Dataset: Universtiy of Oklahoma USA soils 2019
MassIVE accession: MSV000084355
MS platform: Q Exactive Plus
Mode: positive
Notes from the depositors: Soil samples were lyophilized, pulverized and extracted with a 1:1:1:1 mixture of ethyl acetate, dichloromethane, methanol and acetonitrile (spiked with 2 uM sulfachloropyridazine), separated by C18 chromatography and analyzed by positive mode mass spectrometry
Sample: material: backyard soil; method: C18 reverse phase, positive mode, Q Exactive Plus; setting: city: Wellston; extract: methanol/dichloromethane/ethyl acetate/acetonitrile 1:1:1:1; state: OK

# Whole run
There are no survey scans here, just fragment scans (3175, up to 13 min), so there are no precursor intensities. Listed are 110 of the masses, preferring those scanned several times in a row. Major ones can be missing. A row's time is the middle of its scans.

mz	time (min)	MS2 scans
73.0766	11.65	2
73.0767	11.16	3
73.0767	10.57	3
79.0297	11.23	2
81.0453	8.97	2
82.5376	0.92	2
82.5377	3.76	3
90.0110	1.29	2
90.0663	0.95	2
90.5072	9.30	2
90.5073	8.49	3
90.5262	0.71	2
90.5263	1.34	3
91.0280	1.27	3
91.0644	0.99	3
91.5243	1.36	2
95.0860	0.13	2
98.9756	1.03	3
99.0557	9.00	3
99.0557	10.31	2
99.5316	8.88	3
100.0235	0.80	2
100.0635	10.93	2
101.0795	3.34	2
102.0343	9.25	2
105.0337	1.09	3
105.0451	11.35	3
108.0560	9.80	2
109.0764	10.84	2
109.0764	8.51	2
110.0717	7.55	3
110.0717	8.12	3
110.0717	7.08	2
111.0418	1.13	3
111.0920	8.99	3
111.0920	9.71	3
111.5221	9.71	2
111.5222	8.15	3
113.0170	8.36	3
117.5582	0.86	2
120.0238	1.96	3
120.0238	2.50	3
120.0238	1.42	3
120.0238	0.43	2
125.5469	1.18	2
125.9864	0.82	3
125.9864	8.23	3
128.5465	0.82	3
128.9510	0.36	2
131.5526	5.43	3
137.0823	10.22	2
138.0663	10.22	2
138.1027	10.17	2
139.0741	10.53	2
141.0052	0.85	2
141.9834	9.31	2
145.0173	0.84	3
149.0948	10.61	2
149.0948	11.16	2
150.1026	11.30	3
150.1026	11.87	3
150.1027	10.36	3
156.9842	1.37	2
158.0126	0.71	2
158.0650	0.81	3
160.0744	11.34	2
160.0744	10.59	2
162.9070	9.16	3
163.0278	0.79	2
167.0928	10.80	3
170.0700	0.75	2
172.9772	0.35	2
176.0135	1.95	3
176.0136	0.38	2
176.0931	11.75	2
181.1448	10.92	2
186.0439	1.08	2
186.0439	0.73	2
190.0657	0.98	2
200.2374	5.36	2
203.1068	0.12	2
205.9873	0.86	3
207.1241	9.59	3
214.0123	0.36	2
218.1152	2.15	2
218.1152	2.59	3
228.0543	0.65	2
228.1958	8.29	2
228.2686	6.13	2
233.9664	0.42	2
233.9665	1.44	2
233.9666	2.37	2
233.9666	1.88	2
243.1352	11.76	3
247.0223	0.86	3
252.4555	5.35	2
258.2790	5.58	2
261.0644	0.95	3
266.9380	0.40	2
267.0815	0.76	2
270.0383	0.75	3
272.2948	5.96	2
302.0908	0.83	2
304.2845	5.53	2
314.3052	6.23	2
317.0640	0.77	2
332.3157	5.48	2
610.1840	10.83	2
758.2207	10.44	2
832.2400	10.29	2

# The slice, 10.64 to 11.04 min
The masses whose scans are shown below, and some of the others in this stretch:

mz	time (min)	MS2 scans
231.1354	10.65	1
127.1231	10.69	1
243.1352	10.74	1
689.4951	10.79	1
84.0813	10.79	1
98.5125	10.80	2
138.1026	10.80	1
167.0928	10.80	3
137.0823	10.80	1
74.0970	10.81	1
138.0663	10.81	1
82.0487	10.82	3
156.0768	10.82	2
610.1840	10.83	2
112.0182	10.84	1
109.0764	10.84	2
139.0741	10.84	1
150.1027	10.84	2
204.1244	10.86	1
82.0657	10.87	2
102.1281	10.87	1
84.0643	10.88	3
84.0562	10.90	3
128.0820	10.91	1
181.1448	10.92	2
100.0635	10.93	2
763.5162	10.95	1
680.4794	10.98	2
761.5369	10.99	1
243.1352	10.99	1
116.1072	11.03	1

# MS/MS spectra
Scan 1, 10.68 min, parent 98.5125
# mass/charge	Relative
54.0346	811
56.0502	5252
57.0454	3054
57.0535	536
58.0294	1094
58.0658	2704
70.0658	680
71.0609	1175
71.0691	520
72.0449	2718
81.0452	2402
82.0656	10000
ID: Unknown.

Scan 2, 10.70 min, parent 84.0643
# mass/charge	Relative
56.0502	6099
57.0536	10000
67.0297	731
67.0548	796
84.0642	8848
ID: Precursor loses HCN to 57.0536.

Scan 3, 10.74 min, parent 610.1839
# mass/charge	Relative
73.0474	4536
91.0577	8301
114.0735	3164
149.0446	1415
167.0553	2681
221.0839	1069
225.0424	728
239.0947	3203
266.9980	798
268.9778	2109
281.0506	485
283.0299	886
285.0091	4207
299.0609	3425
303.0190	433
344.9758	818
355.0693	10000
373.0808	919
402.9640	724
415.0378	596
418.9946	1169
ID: Likely siloxane background ion.

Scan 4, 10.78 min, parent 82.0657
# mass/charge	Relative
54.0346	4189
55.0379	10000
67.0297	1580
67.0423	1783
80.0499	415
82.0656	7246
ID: Likely formula C5H7N ([M+H]+, ion C5H8N+).

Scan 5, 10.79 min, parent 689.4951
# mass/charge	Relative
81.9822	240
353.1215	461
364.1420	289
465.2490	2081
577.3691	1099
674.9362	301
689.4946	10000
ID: Best ion formula, uncertain: C43H70NaO3S+. A better scan would help confirm this.

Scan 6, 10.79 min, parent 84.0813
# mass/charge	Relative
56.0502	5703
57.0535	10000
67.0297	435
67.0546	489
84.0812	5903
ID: Likely formula C5H9N ([M+H]+, ion C5H10N+).

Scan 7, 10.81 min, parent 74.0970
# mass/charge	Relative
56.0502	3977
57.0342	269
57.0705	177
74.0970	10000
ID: Best ion formula, uncertain: C4H12N+. May be an in-source fragment.

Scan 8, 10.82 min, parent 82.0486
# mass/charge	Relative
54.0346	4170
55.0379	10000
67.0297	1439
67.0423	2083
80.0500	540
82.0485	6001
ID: Precursor loses HCN to 55.0379.

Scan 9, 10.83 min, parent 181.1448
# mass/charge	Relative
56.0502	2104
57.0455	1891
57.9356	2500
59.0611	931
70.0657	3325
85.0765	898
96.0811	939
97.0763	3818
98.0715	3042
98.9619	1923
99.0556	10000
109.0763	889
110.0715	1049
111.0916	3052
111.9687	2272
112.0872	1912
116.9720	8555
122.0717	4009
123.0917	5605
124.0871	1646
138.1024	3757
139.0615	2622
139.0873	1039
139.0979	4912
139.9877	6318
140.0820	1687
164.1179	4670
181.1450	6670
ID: Best ion formula, uncertain: C9H17N4+.
Peak formulas, by exact mass: 181.1450: C9H17N4+ precursor | 164.1179: C9H14N3+ (NH3 lost) | 139.0979: C6H11N4+ (C3H6 lost) | 138.1024: C7H12N3+ (C2H5N lost) | 124.0871: C6H10N3+ (C3H7N lost) | 123.0917: C7H11N2+ (C2H6N2 lost) | 122.0717: C6H8N3+ (C3H9N lost) | 112.0872: C5H10N3+ (C4H7N lost) | 111.0916: C6H11N2+ (C3H6N2 lost) | 110.0715: C5H8N3+ (C4H9N lost) | 109.0763: C6H9N2+ (C3H8N2 lost) | 98.0715: C4H8N3+ (C5H9N lost) | 97.0763: C5H9N2+ (C4H8N2 lost) | 96.0811: C6H10N+ (C3H7N3 lost) | 85.0765: C4H9N2+ (C5H8N2 lost) | 70.0657: C4H8N+ | 59.0611: C2H7N2+ | 57.0455: C2H5N2+ | 56.0502: C3H6N+

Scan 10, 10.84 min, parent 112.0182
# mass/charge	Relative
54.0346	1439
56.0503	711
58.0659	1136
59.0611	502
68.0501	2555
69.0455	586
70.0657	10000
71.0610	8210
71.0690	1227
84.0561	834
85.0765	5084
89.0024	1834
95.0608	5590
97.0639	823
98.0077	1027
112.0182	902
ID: Unknown.

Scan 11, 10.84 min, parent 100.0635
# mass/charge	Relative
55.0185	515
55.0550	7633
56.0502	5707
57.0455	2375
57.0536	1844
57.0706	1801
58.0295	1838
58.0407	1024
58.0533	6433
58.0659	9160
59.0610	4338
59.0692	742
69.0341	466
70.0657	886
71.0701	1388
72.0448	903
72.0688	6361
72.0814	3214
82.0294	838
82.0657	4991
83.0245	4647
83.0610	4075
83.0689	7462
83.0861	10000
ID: Precursor loses CO to 72.0688, C2H2O to 58.0533. Fragments with one fitting formula: 83.0610 C4H7N2+, 72.0448 C3H6NO+, 70.0657 C4H8N+, 59.0610 C2H7N2+, 58.0659 C3H8N+, 58.0295 C2H4NO+, 57.0455 C2H5N2+, 56.0502 C3H6N+, 55.0550 C4H7+, 55.0185 C3H3O+.

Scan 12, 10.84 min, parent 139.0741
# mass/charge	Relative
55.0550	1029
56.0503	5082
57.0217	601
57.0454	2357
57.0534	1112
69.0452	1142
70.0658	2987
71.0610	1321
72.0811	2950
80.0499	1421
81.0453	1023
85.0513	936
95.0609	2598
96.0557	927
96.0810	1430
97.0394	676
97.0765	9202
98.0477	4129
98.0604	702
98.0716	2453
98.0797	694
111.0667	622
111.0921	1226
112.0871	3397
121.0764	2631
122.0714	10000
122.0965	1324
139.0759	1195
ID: Fragments with one fitting formula: 97.0765 C5H9N2+, 97.0394 C4H5N2O+, 95.0609 C5H7N2+, 81.0453 C4H5N2+, 80.0499 C5H6N+, 71.0610 C3H7N2+, 70.0658 C4H8N+, 69.0452 C3H5N2+, 55.0550 C4H7+.

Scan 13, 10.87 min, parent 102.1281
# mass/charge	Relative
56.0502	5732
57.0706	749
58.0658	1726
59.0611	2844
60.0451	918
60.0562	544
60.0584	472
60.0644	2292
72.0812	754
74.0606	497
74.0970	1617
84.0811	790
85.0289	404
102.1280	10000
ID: Ion formula C6H16N+; adduct and structure open.

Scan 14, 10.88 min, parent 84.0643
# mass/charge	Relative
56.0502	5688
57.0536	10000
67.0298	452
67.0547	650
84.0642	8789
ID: Precursor loses HCN to 57.0536.

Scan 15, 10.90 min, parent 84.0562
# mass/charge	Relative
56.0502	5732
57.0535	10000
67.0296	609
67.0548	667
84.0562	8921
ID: Fragments with one fitting formula: 67.0548 C5H7+, 67.0296 C3H3N2+, 56.0502 C3H6N+.

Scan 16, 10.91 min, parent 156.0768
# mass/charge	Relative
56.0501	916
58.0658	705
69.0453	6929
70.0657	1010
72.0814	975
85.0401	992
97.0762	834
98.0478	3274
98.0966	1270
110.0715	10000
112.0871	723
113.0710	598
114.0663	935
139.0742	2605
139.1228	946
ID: [M+H]+ of C6H9N3O2, probably histidine, NC(Cc1c[nH]cn1)C(=O)O.
Ranked candidates for C6H9N3O2 [M+H]+: histidine, NC(Cc1c[nH]cn1)C(=O)O: 76% | none of these: 24%
Peak formulas, by exact mass: 139.0742: C6H9N3O+• | 114.0663: C4H8N3O+ (C2H2O lost) | 113.0710: C5H9N2O+ (HNCO lost) | 112.0871: C5H10N3+ (CO2 lost) | 110.0715: C5H8N3+ histidine immonium | 97.0762: C5H9N2+ (CHNO2 lost) | 85.0401: C3H5N2O+ (C3H5NO lost) | 72.0814: C4H10N+ (C2N2O2 lost) | 70.0657: C4H8N+ (C2H2N2O2 lost) | 69.0453: C3H5N2+ (C3H5NO2 lost) | 58.0658: C3H8N+ (C3H2N2O2 lost) | 56.0501: C3H6N+

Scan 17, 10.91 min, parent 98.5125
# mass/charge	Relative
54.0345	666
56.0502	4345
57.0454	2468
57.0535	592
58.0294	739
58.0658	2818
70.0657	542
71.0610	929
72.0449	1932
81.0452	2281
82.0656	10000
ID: Unknown.

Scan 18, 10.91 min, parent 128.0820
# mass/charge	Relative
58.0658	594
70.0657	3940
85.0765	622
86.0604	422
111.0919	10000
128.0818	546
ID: Best ion formula, uncertain: C5H10N3O+. Some main peaks are unassigned, so the spectrum may be mixed.

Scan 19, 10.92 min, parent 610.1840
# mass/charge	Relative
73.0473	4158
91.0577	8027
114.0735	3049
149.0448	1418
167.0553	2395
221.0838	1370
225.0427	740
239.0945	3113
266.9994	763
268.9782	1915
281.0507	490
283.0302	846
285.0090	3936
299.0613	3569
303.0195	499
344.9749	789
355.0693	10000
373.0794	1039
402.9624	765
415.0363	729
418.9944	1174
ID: Likely siloxane background ion.

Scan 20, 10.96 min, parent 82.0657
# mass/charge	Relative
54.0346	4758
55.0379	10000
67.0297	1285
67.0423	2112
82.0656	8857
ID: Best ion formula, uncertain: C5H8N+. May be an in-source fragment.

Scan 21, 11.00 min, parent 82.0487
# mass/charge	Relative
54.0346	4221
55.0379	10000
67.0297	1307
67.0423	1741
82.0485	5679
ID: Precursor loses HCN to 55.0379.

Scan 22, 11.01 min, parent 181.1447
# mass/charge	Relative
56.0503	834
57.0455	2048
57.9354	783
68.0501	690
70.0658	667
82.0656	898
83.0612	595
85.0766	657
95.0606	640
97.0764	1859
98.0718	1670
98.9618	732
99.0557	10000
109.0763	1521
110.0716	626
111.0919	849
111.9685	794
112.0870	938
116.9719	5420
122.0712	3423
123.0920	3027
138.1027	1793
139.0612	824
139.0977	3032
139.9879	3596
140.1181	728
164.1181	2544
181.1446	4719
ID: Best ion formula, uncertain: C9H17N4+.
Peak formulas, by exact mass: 181.1446: C9H17N4+ precursor | 164.1181: C9H14N3+ (NH3 lost) | 140.1181: C7H14N3+ (C2H3N lost) | 139.0977: C6H11N4+ (C3H6 lost) | 138.1027: C7H12N3+ (C2H5N lost) | 123.0920: C7H11N2+ (C2H6N2 lost) | 122.0712: C6H8N3+ (C3H9N lost) | 112.0870: C5H10N3+ (C4H7N lost) | 111.0919: C6H11N2+ (C3H6N2 lost) | 110.0716: C5H8N3+ (C4H9N lost) | 109.0763: C6H9N2+ (C3H8N2 lost) | 98.0718: C4H8N3+ (C5H9N lost) | 97.0764: C5H9N2+ (C4H8N2 lost) | 95.0606: C5H7N2+ (C4H10N2 lost) | 85.0766: C4H9N2+ (C5H8N2 lost) | 83.0612: C4H7N2+ (C5H10N2 lost) | 82.0656: C5H8N+ (C4H9N3 lost) | 70.0658: C4H8N+ | 68.0501: C4H6N+ | 57.0455: C2H5N2+ | 56.0503: C3H6N+

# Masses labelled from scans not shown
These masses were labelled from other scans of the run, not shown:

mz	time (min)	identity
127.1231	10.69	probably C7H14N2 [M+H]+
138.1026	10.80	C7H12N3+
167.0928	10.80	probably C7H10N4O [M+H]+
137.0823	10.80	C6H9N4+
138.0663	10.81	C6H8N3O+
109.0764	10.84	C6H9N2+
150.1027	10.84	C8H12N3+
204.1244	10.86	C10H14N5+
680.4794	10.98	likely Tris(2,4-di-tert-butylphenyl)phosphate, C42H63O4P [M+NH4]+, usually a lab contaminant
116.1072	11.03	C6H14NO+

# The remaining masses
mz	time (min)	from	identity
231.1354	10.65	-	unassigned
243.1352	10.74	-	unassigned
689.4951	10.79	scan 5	tentatively C43H70NaO3S+
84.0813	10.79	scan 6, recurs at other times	probably C5H9N [M+H]+ (perhaps background, or a peak's tail)
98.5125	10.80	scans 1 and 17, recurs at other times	unassigned (perhaps background, or a peak's tail)
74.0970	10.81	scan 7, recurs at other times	tentatively C4H12N+ (perhaps background, or a peak's tail)
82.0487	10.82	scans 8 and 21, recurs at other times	unassigned (perhaps background, or a peak's tail)
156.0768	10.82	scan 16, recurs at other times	likely histidine, C6H9N3O2 [M+H]+ (perhaps background, or a peak's tail)
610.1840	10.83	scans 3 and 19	probably a siloxane background ion
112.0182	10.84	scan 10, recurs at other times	unassigned (perhaps background, or a peak's tail)
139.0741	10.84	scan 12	unassigned
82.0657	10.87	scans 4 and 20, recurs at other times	probably C5H7N [M+H]+ (perhaps background, or a peak's tail)
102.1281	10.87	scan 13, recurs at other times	probably C6H16N+ (perhaps background, or a peak's tail)
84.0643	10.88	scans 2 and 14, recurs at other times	unassigned (perhaps background, or a peak's tail)
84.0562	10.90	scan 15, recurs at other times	unassigned (perhaps background, or a peak's tail)
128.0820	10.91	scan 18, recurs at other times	tentatively C5H10N3O+ (the spectrum may be mixed) (perhaps background, or a peak's tail)
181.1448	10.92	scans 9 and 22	tentatively C9H17N4+
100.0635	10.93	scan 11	unassigned
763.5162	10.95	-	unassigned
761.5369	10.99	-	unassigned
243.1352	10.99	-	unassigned